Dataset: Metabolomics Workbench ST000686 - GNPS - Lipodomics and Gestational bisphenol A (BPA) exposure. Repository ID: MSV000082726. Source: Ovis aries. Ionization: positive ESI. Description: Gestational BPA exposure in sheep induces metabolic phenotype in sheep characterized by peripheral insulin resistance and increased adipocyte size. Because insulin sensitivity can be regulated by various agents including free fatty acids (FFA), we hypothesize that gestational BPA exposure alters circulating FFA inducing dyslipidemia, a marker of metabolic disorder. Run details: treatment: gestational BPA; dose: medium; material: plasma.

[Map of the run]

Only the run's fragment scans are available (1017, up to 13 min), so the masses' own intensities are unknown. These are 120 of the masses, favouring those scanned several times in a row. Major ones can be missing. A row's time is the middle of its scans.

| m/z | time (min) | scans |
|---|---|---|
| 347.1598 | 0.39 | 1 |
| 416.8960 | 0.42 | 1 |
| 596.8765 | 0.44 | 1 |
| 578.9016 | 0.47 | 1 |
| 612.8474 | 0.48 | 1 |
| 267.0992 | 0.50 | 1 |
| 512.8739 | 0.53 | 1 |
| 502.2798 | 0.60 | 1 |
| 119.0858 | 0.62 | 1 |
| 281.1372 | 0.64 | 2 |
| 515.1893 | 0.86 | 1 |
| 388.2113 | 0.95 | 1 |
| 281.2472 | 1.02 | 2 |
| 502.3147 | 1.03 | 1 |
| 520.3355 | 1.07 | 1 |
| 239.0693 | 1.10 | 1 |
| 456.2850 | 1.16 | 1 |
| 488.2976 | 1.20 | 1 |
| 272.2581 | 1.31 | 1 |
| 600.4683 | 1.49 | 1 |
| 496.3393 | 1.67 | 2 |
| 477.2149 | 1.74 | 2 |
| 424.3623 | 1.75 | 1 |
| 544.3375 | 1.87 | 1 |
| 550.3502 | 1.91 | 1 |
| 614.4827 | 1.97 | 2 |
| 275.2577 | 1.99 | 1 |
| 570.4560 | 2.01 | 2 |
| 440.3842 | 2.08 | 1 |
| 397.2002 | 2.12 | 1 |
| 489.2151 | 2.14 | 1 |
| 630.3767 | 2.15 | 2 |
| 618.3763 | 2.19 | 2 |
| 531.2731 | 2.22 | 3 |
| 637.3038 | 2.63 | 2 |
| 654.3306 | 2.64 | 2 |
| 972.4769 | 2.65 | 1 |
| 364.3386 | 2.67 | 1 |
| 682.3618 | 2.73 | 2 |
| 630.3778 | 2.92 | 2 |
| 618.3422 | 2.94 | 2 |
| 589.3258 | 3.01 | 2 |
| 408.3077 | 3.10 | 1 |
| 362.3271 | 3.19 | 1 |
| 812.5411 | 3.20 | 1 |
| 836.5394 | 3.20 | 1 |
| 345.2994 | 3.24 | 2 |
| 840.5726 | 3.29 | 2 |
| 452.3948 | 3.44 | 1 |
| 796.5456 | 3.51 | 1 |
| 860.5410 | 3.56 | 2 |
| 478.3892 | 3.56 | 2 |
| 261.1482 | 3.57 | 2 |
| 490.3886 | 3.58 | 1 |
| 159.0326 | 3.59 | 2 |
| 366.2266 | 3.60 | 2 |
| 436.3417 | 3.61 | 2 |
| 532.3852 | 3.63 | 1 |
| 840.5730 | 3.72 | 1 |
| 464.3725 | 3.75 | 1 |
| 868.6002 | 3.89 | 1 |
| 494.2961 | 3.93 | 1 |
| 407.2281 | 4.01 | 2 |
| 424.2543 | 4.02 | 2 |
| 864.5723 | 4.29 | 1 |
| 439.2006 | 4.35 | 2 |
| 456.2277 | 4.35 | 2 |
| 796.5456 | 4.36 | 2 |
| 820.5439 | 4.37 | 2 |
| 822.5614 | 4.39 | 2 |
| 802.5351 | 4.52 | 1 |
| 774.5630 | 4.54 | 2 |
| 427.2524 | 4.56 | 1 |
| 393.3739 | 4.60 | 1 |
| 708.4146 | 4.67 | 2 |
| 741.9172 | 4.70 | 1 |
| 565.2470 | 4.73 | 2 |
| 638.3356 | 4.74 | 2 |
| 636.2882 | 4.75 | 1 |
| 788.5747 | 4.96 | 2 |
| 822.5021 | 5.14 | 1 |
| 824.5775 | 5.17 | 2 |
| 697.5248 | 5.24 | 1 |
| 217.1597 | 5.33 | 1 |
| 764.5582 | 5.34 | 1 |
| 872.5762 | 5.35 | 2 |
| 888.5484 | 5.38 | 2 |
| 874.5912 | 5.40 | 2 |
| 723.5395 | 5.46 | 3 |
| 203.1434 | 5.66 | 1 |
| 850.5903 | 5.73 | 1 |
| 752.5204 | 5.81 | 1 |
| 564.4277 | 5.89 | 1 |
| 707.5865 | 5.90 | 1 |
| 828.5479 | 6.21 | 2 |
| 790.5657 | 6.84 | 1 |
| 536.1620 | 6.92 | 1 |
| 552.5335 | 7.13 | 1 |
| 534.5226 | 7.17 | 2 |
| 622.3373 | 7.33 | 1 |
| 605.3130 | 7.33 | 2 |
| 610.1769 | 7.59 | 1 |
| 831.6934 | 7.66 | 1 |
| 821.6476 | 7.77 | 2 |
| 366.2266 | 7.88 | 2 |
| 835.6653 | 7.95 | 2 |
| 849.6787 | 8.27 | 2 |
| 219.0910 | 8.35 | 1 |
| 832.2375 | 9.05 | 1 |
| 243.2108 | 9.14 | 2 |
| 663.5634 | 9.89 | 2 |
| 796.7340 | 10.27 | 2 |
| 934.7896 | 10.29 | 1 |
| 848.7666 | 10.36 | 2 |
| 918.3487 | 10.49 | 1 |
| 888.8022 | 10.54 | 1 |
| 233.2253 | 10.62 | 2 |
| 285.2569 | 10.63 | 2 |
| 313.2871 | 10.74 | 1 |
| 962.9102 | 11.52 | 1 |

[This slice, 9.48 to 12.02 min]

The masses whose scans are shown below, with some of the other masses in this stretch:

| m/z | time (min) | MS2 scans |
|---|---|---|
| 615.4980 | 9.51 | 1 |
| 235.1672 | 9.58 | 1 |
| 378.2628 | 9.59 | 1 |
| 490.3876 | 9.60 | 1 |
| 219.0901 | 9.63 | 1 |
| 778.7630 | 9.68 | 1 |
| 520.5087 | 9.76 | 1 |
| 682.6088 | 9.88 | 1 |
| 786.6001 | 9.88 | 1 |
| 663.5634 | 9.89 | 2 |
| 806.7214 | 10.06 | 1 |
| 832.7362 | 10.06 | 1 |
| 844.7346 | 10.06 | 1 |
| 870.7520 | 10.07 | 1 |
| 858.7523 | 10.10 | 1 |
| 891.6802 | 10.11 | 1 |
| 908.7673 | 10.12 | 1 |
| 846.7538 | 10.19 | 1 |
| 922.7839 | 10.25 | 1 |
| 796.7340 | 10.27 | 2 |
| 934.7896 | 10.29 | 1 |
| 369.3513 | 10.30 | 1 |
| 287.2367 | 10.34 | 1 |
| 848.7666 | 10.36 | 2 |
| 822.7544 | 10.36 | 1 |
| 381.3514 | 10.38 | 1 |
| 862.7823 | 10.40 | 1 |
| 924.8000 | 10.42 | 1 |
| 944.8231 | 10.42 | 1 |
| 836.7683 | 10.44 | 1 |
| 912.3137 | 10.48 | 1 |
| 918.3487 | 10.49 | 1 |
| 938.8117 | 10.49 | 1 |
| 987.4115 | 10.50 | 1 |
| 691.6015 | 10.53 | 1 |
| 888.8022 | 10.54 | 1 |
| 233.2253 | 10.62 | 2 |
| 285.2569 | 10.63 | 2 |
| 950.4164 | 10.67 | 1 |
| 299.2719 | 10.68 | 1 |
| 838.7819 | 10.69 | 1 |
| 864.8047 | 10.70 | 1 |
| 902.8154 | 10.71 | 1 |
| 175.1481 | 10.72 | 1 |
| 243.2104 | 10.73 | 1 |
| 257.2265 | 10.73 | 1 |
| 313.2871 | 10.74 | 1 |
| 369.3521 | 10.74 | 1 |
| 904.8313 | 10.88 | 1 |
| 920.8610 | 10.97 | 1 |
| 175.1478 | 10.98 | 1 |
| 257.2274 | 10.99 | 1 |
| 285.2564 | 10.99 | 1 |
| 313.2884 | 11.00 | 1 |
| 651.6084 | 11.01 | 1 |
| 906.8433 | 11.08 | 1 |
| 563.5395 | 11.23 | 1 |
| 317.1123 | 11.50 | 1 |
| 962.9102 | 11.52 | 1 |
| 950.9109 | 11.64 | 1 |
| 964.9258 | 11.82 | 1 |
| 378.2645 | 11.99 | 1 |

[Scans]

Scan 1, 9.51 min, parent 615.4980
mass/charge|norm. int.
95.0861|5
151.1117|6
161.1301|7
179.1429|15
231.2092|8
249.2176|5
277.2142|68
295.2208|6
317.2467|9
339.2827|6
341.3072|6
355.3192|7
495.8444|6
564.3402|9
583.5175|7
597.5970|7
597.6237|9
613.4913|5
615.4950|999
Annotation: Best ion formula, uncertain: C39H67O5+. Confidence 0.66.
Peaks:
  95.0861: C7H11+
  151.1117: C10H15O+
  179.1429: C12H19O+
  231.2092: C17H27+
  277.2142: C18H29O2+
  317.2467: C21H33O2+
  355.3192: C22H43O3+
  615.4950: precursor

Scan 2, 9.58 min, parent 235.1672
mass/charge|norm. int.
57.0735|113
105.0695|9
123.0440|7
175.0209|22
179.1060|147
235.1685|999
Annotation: [M+H]+ of C15H22O2; a weak lead is 3,5-Ditert-butyl-4-hydroxybenzaldehyde, CC(C)(C)c1cc(C=O)cc(C(C)(C)C)c1O or something close to it. Confidence 0.58.
Peaks:
  105.0695: C8H9+
  123.0440: C7H7O2+
  179.1060: C11H15O2+ (C4H8 lost)
  235.1685: precursor
Structure candidates for C15H22O2 [M+H]+, most likely first:
  3,5-Ditert-butyl-4-hydroxybenzaldehyde, CC(C)(C)c1cc(C=O)cc(C(C)(C)C)c1O, p=0.44
  3,5-Di-tert-butylsalicylaldehyde, CC(C)(C)c1cc(C=O)c(O)c(C(C)(C)C)c1, p=0.06
  none of these, p=0.50

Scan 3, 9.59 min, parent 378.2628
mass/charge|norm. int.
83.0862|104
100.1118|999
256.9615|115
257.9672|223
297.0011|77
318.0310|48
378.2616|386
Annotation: Ion C22H36NO4+, likely [M+H]+ of C22H35NO4; structure open. Confidence 0.92.
Peaks:
  83.0862: C6H11+
  100.1118: C6H14N+
  378.2616: precursor

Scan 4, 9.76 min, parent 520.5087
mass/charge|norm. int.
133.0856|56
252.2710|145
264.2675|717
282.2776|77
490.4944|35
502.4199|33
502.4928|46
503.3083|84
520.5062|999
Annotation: ceramide; Cer 18:1;O2/16:0; C34H67NO3; [M+H-H2O]+.
Peaks:
  264.2675: C18H34N+
  282.2776: C18H36NO+
  490.4944: C33H64NO+ (CH2O lost)
  520.5062: precursor

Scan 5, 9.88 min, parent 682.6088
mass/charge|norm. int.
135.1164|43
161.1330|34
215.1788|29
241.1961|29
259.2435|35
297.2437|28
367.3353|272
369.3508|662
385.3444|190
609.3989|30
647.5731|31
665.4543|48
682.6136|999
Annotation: Lipid CE 18:2;O (C45H76O3, [M+NH4]+); chains and positions are not fixed. Confidence 0.91.
Peaks:
  135.1164: C10H15+
  161.1330: C12H17+
  215.1788: C16H23+
  367.3353: C27H43+
  369.3508: C27H45+
  385.3444: C27H45O+
  647.5731: C45H75O2+ (H2O + NH3 lost)
  682.6136: precursor

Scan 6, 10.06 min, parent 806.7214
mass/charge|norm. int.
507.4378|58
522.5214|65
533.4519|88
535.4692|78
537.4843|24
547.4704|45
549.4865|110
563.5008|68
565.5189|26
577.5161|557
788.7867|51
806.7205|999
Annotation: Ion C50H96NO6+, likely [M+NH4]+ of C50H92O6; structure open. Confidence 0.97.
Peaks:
  507.4378: C32H59O4+
  522.5214: C34H68NO2+
  533.4519: C34H61O4+
  535.4692: C34H63O4+
  537.4843: C34H65O4+
  547.4704: C35H63O4+
  549.4865: C35H65O4+
  563.5008: C36H67O4+
  565.5189: C36H69O4+
  577.5161: C37H69O4+
  806.7205: precursor

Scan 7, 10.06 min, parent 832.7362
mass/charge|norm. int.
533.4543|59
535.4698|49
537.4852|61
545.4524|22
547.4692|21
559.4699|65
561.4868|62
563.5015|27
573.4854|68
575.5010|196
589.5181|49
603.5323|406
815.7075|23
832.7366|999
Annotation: Best ion formula, uncertain: C52H98NO6+.
Peaks:
  533.4543: C34H61O4+
  535.4698: C34H63O4+
  537.4852: C34H65O4+
  545.4524: C35H61O4+
  547.4692: C35H63O4+
  559.4699: C36H63O4+
  561.4868: C36H65O4+
  563.5015: C36H67O4+
  573.4854: C37H65O4+
  575.5010: C37H67O4+
  589.5181: C38H69O4+
  603.5323: C39H71O4+
  815.7075: C52H95O6+ (NH3 lost)
  832.7366: precursor

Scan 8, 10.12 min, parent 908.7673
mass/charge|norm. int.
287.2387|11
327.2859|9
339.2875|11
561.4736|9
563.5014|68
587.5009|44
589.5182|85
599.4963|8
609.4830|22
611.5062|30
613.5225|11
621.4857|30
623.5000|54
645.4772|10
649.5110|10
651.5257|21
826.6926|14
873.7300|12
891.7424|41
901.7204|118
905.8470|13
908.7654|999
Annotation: Composition C58H102NO6+; not identified further. Confidence 0.97.
Peaks:
  339.2875: C21H39O3+
  563.5014: C36H67O4+
  587.5009: C38H67O4+
  589.5182: C38H69O4+
  609.4830: C40H65O4+
  621.4857: C41H65O4+
  623.5000: C41H67O4+
  826.6926: C52H92NO6+ (C6H10 lost)
  873.7300: C58H97O5+ (H2O + NH3 lost)
  891.7424: C58H99O6+ (NH3 lost)
  908.7654: precursor

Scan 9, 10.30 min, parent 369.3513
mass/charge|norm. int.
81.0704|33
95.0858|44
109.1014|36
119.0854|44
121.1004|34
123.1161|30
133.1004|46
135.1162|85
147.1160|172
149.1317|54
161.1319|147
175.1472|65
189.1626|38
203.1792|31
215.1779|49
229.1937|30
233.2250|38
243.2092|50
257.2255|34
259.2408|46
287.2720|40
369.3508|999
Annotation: Composition C27H45+; not identified further. Confidence 1.00. Class: Steroids and steroid derivatives.
Peaks:
  81.0704: C6H9+
  95.0858: C7H11+
  109.1014: C8H13+
  119.0854: C9H11+
  121.1004: C9H13+
  123.1161: C9H15+
  133.1004: C10H13+
  135.1162: C10H15+
  147.1160: C11H15+
  149.1317: C11H17+
  161.1319: C12H17+
  175.1472: C13H19+
  189.1626: C14H21+
  203.1792: C15H23+
  215.1779: C16H23+
  229.1937: C17H25+
  233.2250: C17H29+
  243.2092: C18H27+
  257.2255: C19H29+
  259.2408: C19H31+
  287.2720: C21H35+ (C6H10 lost)
  369.3508: precursor

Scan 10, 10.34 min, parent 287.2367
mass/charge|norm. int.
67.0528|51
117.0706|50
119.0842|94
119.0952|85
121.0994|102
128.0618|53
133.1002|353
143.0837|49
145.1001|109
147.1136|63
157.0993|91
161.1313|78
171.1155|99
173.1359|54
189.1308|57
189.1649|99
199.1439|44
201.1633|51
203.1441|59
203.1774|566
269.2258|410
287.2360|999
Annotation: Neutral losses: H2O to 269.2258. Fragments with one fitting formula: 161.1313 C12H17+, 145.1001 C11H13+, 133.1002 C10H13+. Formula: undetermined. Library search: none.

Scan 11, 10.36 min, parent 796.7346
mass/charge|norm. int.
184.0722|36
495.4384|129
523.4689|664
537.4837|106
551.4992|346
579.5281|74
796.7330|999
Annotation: Level 3: TG 46:0 | C49H94O6 | [M+NH4]+.
Peaks:
  495.4384: C31H59O4+
  523.4689: C33H63O4+
  537.4837: C34H65O4+
  551.4992: C35H67O4+
  796.7330: precursor

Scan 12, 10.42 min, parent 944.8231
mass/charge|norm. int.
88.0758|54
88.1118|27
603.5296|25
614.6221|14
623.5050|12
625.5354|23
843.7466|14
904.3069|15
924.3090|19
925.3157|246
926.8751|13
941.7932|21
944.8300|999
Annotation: Fragments with one fitting formula: 88.1118 C5H14N+, 88.0758 C4H10NO+. Formula: undetermined. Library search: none.

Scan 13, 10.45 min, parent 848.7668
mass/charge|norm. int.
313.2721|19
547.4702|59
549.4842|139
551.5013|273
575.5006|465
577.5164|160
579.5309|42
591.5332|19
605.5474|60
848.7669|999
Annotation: triacylglycerol; TG 50:2; C53H98O6; [M+NH4]+.
Peaks:
  313.2721: C19H37O3+
  547.4702: C35H63O4+
  549.4842: C35H65O4+
  551.5013: C35H67O4+
  575.5006: C37H67O4+
  577.5164: C37H69O4+
  579.5309: C37H71O4+
  591.5332: C38H71O4+
  605.5474: C39H73O4+
  848.7669: precursor

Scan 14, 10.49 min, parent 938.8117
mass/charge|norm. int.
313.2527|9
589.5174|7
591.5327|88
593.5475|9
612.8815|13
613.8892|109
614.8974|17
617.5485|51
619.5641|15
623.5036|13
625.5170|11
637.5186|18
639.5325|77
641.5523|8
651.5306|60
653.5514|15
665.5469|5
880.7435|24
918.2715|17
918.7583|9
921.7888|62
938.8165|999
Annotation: Lipid: TG 57:6 (C60H104O6, [M+NH4]+).
Peaks:
  313.2527: C22H33O+
  589.5174: C38H69O4+
  591.5327: C38H71O4+
  593.5475: C38H73O4+
  617.5485: C40H73O4+
  619.5641: C40H75O4+
  623.5036: C41H67O4+
  625.5170: C41H69O4+
  637.5186: C42H69O4+
  639.5325: C42H71O4+
  641.5523: C42H73O4+
  651.5306: C43H71O4+
  653.5514: C43H73O4+
  665.5469: C44H73O4+
  880.7435: C57H100O6+•
  921.7888: C60H105O6+ (NH3 lost)
  938.8165: precursor

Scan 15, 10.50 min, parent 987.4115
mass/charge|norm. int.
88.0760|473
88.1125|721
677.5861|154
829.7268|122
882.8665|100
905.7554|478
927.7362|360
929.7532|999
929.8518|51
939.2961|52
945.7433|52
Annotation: Fragments with one fitting formula: 88.1125 C5H14N+, 88.0760 C4H10NO+. Formula: undetermined. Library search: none.

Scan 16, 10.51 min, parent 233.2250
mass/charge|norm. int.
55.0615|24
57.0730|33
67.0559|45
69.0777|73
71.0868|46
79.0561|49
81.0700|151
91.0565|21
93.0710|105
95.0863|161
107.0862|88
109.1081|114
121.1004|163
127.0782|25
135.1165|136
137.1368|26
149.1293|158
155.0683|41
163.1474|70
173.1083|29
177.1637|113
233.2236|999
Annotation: Fragments with one fitting formula: 163.1474 C12H19+, 135.1165 C10H15+, 121.1004 C9H13+, 81.0700 C6H9+. Formula: undetermined. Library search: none.

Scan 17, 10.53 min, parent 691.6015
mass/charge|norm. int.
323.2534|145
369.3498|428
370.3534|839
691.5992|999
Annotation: Composition C47H79O3+; not identified further.

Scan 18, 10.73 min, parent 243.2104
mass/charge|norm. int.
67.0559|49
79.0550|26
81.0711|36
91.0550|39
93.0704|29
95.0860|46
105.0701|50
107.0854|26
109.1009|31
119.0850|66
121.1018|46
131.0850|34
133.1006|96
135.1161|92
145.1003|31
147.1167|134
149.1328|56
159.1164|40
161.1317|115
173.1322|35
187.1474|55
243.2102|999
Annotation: Composition C18H27+; not identified further. Confidence 1.00.
Peaks:
  79.0550: C6H7+
  91.0550: C7H7+
  93.0704: C7H9+
  95.0860: C7H11+
  105.0701: C8H9+
  107.0854: C8H11+
  109.1009: C8H13+
  119.0850: C9H11+
  121.1018: C9H13+
  131.0850: C10H11+
  133.1006: C10H13+
  135.1161: C10H15+
  145.1003: C11H13+ (C7H14 lost)
  147.1167: C11H15+ (C7H12 lost)
  149.1328: C11H17+ (C7H10 lost)
  159.1164: C12H15+ (C6H12 lost)
  161.1317: C12H17+ (C6H10 lost)
  173.1322: C13H17+ (C5H10 lost)
  187.1474: C14H19+ (C4H8 lost)
  243.2102: precursor

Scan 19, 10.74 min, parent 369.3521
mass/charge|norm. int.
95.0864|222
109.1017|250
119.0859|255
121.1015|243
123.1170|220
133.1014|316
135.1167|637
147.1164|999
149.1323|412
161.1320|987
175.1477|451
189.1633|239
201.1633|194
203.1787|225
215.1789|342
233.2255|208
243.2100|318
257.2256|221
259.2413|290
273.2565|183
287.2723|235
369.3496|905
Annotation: Composition C27H45+; not identified further. Confidence 1.00.
Peaks:
  109.1017: C8H13+
  119.0859: C9H11+
  121.1015: C9H13+
  123.1170: C9H15+
  133.1014: C10H13+
  135.1167: C10H15+
  147.1164: C11H15+
  149.1323: C11H17+
  161.1320: C12H17+
  175.1477: C13H19+
  189.1633: C14H21+
  201.1633: C15H21+
  203.1787: C15H23+
  215.1789: C16H23+
  233.2255: C17H29+
  243.2100: C18H27+
  257.2256: C19H29+
  259.2413: C19H31+
  273.2565: C20H33+ (C7H12 lost)
  287.2723: C21H35+ (C6H10 lost)
  369.3496: precursor

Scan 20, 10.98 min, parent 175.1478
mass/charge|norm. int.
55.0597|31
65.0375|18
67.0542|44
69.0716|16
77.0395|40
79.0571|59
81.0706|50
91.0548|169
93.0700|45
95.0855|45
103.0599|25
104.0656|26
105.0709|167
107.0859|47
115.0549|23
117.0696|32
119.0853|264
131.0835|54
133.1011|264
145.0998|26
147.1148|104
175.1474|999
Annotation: Composition C13H19+; not identified further. Confidence 1.00.
Peaks:
  65.0375: C5H5+
  67.0542: C5H7+
  81.0706: C6H9+ (C7H10 lost)
  91.0548: C7H7+ (C6H12 lost)
  93.0700: C7H9+ (C6H10 lost)
  95.0855: C7H11+ (C6H8 lost)
  107.0859: C8H11+ (C5H8 lost)
  117.0696: C9H9+ (C4H10 lost)
  119.0853: C9H11+ (C4H8 lost)
  133.1011: C10H13+ (C3H6 lost)
  145.0998: C11H13+ (C2H6 lost)
  175.1474: precursor

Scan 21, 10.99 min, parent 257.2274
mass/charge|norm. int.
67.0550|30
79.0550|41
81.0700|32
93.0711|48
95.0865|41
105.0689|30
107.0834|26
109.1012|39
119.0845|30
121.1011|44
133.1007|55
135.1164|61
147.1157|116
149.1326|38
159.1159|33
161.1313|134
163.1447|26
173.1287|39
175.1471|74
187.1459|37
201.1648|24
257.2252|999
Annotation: Composition C19H29+; not identified further. Confidence 1.00.
Peaks:
  67.0550: C5H7+
  79.0550: C6H7+
  81.0700: C6H9+
  105.0689: C8H9+
  109.1012: C8H13+
  119.0845: C9H11+
  121.1011: C9H13+
  133.1007: C10H13+
  135.1164: C10H15+
  147.1157: C11H15+
  149.1326: C11H17+
  159.1159: C12H15+ (C7H14 lost)
  161.1313: C12H17+ (C7H12 lost)
  175.1471: C13H19+ (C6H10 lost)
  257.2252: precursor
Structure candidates, most likely first:
  Androstane-3,17-diol, CC12CCC3C(CCC4CC(O)CCC43C)C1CCC2O as [M+H-2H2O]+, p=0.17
  CC12CCCC1C1CC=C3CC(O)CCC3(C)C1CC2 as [M+H-H2O]+, p=0.09
  CC12CCCC=C1CCC1C2CCC2(C)C(O)CCC12 as [M+H-H2O]+, p=0.09
  none of these, p=0.65

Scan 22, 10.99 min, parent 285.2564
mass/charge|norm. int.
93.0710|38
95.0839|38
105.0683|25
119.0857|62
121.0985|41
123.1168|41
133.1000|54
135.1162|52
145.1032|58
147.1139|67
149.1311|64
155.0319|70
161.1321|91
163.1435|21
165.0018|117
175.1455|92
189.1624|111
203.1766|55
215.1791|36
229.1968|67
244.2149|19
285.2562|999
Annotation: Composition C21H33+; not identified further. A better scan would help confirm this.

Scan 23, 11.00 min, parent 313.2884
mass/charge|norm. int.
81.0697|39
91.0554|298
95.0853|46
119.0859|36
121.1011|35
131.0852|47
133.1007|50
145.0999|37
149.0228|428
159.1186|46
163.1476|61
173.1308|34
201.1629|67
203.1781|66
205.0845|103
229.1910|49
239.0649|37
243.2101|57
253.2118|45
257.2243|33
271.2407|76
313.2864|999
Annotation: Neutral losses: C3H6 to 271.2407. Fragments with one fitting formula: 163.1476 C12H19+, 133.1007 C10H13+, 131.0852 C10H11+, 121.1011 C9H13+, 119.0859 C9H11+, 95.0853 C7H11+, 81.0697 C6H9+. Formula: undetermined. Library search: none.

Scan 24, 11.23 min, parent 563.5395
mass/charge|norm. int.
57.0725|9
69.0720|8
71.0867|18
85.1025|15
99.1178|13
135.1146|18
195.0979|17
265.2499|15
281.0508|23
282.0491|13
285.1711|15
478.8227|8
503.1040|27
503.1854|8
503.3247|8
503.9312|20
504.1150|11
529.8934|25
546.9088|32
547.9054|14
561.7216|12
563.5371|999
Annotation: Formula: undetermined. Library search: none.

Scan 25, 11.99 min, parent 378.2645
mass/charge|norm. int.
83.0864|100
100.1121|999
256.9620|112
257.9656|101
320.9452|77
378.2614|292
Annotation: Ion C22H36NO4+, likely [M+H]+ of C22H35NO4; structure open. Confidence 0.81.
Peaks:
  100.1121: C6H14N+
  378.2614: precursor
Structure candidates for C22H35NO4 [M+H]+, most likely first:
  CCCCCCCCOC(=O)c1ccccc1C(=O)OCCN(CC)CC, p=0.16
  none of these, p=0.84

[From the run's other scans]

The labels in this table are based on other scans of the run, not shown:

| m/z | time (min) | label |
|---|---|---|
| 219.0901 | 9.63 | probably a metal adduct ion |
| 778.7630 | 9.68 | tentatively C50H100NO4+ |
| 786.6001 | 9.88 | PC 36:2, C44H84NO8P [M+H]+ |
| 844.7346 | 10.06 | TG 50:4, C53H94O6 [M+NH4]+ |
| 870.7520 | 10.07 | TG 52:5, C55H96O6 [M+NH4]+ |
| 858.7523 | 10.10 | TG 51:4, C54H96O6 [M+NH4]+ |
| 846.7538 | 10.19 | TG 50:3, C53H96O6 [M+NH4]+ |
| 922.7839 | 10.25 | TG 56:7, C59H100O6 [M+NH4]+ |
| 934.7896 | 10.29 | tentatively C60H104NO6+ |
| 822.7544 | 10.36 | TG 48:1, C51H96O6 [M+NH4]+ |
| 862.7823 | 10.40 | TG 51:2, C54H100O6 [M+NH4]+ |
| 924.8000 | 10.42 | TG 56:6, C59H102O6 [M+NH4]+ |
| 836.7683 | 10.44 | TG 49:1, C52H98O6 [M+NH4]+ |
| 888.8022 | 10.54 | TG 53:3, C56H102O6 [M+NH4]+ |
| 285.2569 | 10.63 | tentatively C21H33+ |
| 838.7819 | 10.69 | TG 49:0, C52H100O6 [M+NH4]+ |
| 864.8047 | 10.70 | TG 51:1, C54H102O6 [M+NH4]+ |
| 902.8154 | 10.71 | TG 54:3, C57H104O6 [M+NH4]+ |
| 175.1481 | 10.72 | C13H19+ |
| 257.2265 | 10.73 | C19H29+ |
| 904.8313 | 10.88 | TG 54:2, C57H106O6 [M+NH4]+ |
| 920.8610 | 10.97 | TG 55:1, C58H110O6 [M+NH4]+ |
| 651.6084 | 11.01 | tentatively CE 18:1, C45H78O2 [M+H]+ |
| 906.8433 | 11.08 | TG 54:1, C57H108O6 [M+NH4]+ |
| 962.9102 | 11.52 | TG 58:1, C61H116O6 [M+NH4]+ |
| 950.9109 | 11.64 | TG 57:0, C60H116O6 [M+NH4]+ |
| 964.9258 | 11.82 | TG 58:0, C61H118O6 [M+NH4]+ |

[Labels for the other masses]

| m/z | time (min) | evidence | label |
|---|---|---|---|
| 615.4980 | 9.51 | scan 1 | tentatively C39H67O5+ |
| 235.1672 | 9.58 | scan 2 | tentatively 3,5-Ditert-butyl-4-hydroxybenzaldehyde or an isomer, C15H22O2 [M+H]+, usually a lab contaminant |
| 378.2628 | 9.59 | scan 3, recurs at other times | probably C22H35NO4 [M+H]+ (perhaps background, or a peak's tail) |
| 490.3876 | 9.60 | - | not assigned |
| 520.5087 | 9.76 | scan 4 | Cer 18:1;O2/16:0, C34H67NO3 [M+H-H2O]+ |
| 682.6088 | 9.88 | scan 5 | CE 18:2;O, C45H76O3 [M+NH4]+ |
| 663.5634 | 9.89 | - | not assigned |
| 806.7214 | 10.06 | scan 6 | probably C50H92O6 [M+NH4]+ |
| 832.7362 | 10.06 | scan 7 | tentatively C52H98NO6+ |
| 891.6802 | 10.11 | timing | probably [M+K]+ of the molecule that gives 870.7520 (TG 52:5) |
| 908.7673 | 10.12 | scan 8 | C58H102NO6+ |
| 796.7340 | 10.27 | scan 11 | TG 46:0, C49H94O6 [M+NH4]+ |
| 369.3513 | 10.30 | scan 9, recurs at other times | C27H45+ (perhaps background, or a peak's tail) |
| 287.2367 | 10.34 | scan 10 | not assigned |
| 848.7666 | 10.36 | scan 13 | TG 50:2, C53H98O6 [M+NH4]+ |
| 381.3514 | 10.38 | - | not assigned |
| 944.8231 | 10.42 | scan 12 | not assigned |
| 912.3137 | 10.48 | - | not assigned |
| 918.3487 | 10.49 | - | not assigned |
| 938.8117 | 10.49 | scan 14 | TG 57:6, C60H104O6 [M+NH4]+ |
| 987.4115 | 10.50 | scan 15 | not assigned |
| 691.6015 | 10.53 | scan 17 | probably C47H79O3+ |
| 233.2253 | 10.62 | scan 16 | not assigned |
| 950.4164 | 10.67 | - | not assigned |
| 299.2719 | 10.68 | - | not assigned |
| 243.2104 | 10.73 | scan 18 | C18H27+ |
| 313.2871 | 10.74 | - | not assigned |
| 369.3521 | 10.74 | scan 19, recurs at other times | C27H45+ (perhaps background, or a peak's tail) |
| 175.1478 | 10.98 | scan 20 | C13H19+ |
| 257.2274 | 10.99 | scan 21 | C19H29+ |
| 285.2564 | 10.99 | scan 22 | probably C21H33+ |
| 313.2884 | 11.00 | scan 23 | not assigned |
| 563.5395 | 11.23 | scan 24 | not assigned |
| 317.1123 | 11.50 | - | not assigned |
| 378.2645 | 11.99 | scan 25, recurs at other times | probably C22H35NO4 [M+H]+ (perhaps background, or a peak's tail) |

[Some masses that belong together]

- At 10.07 min, 2 masses probably come from one molecule, TG 52:5 (C55H96O6): 870.7520 [M+NH4]+ and 891.6802 [M+K]+.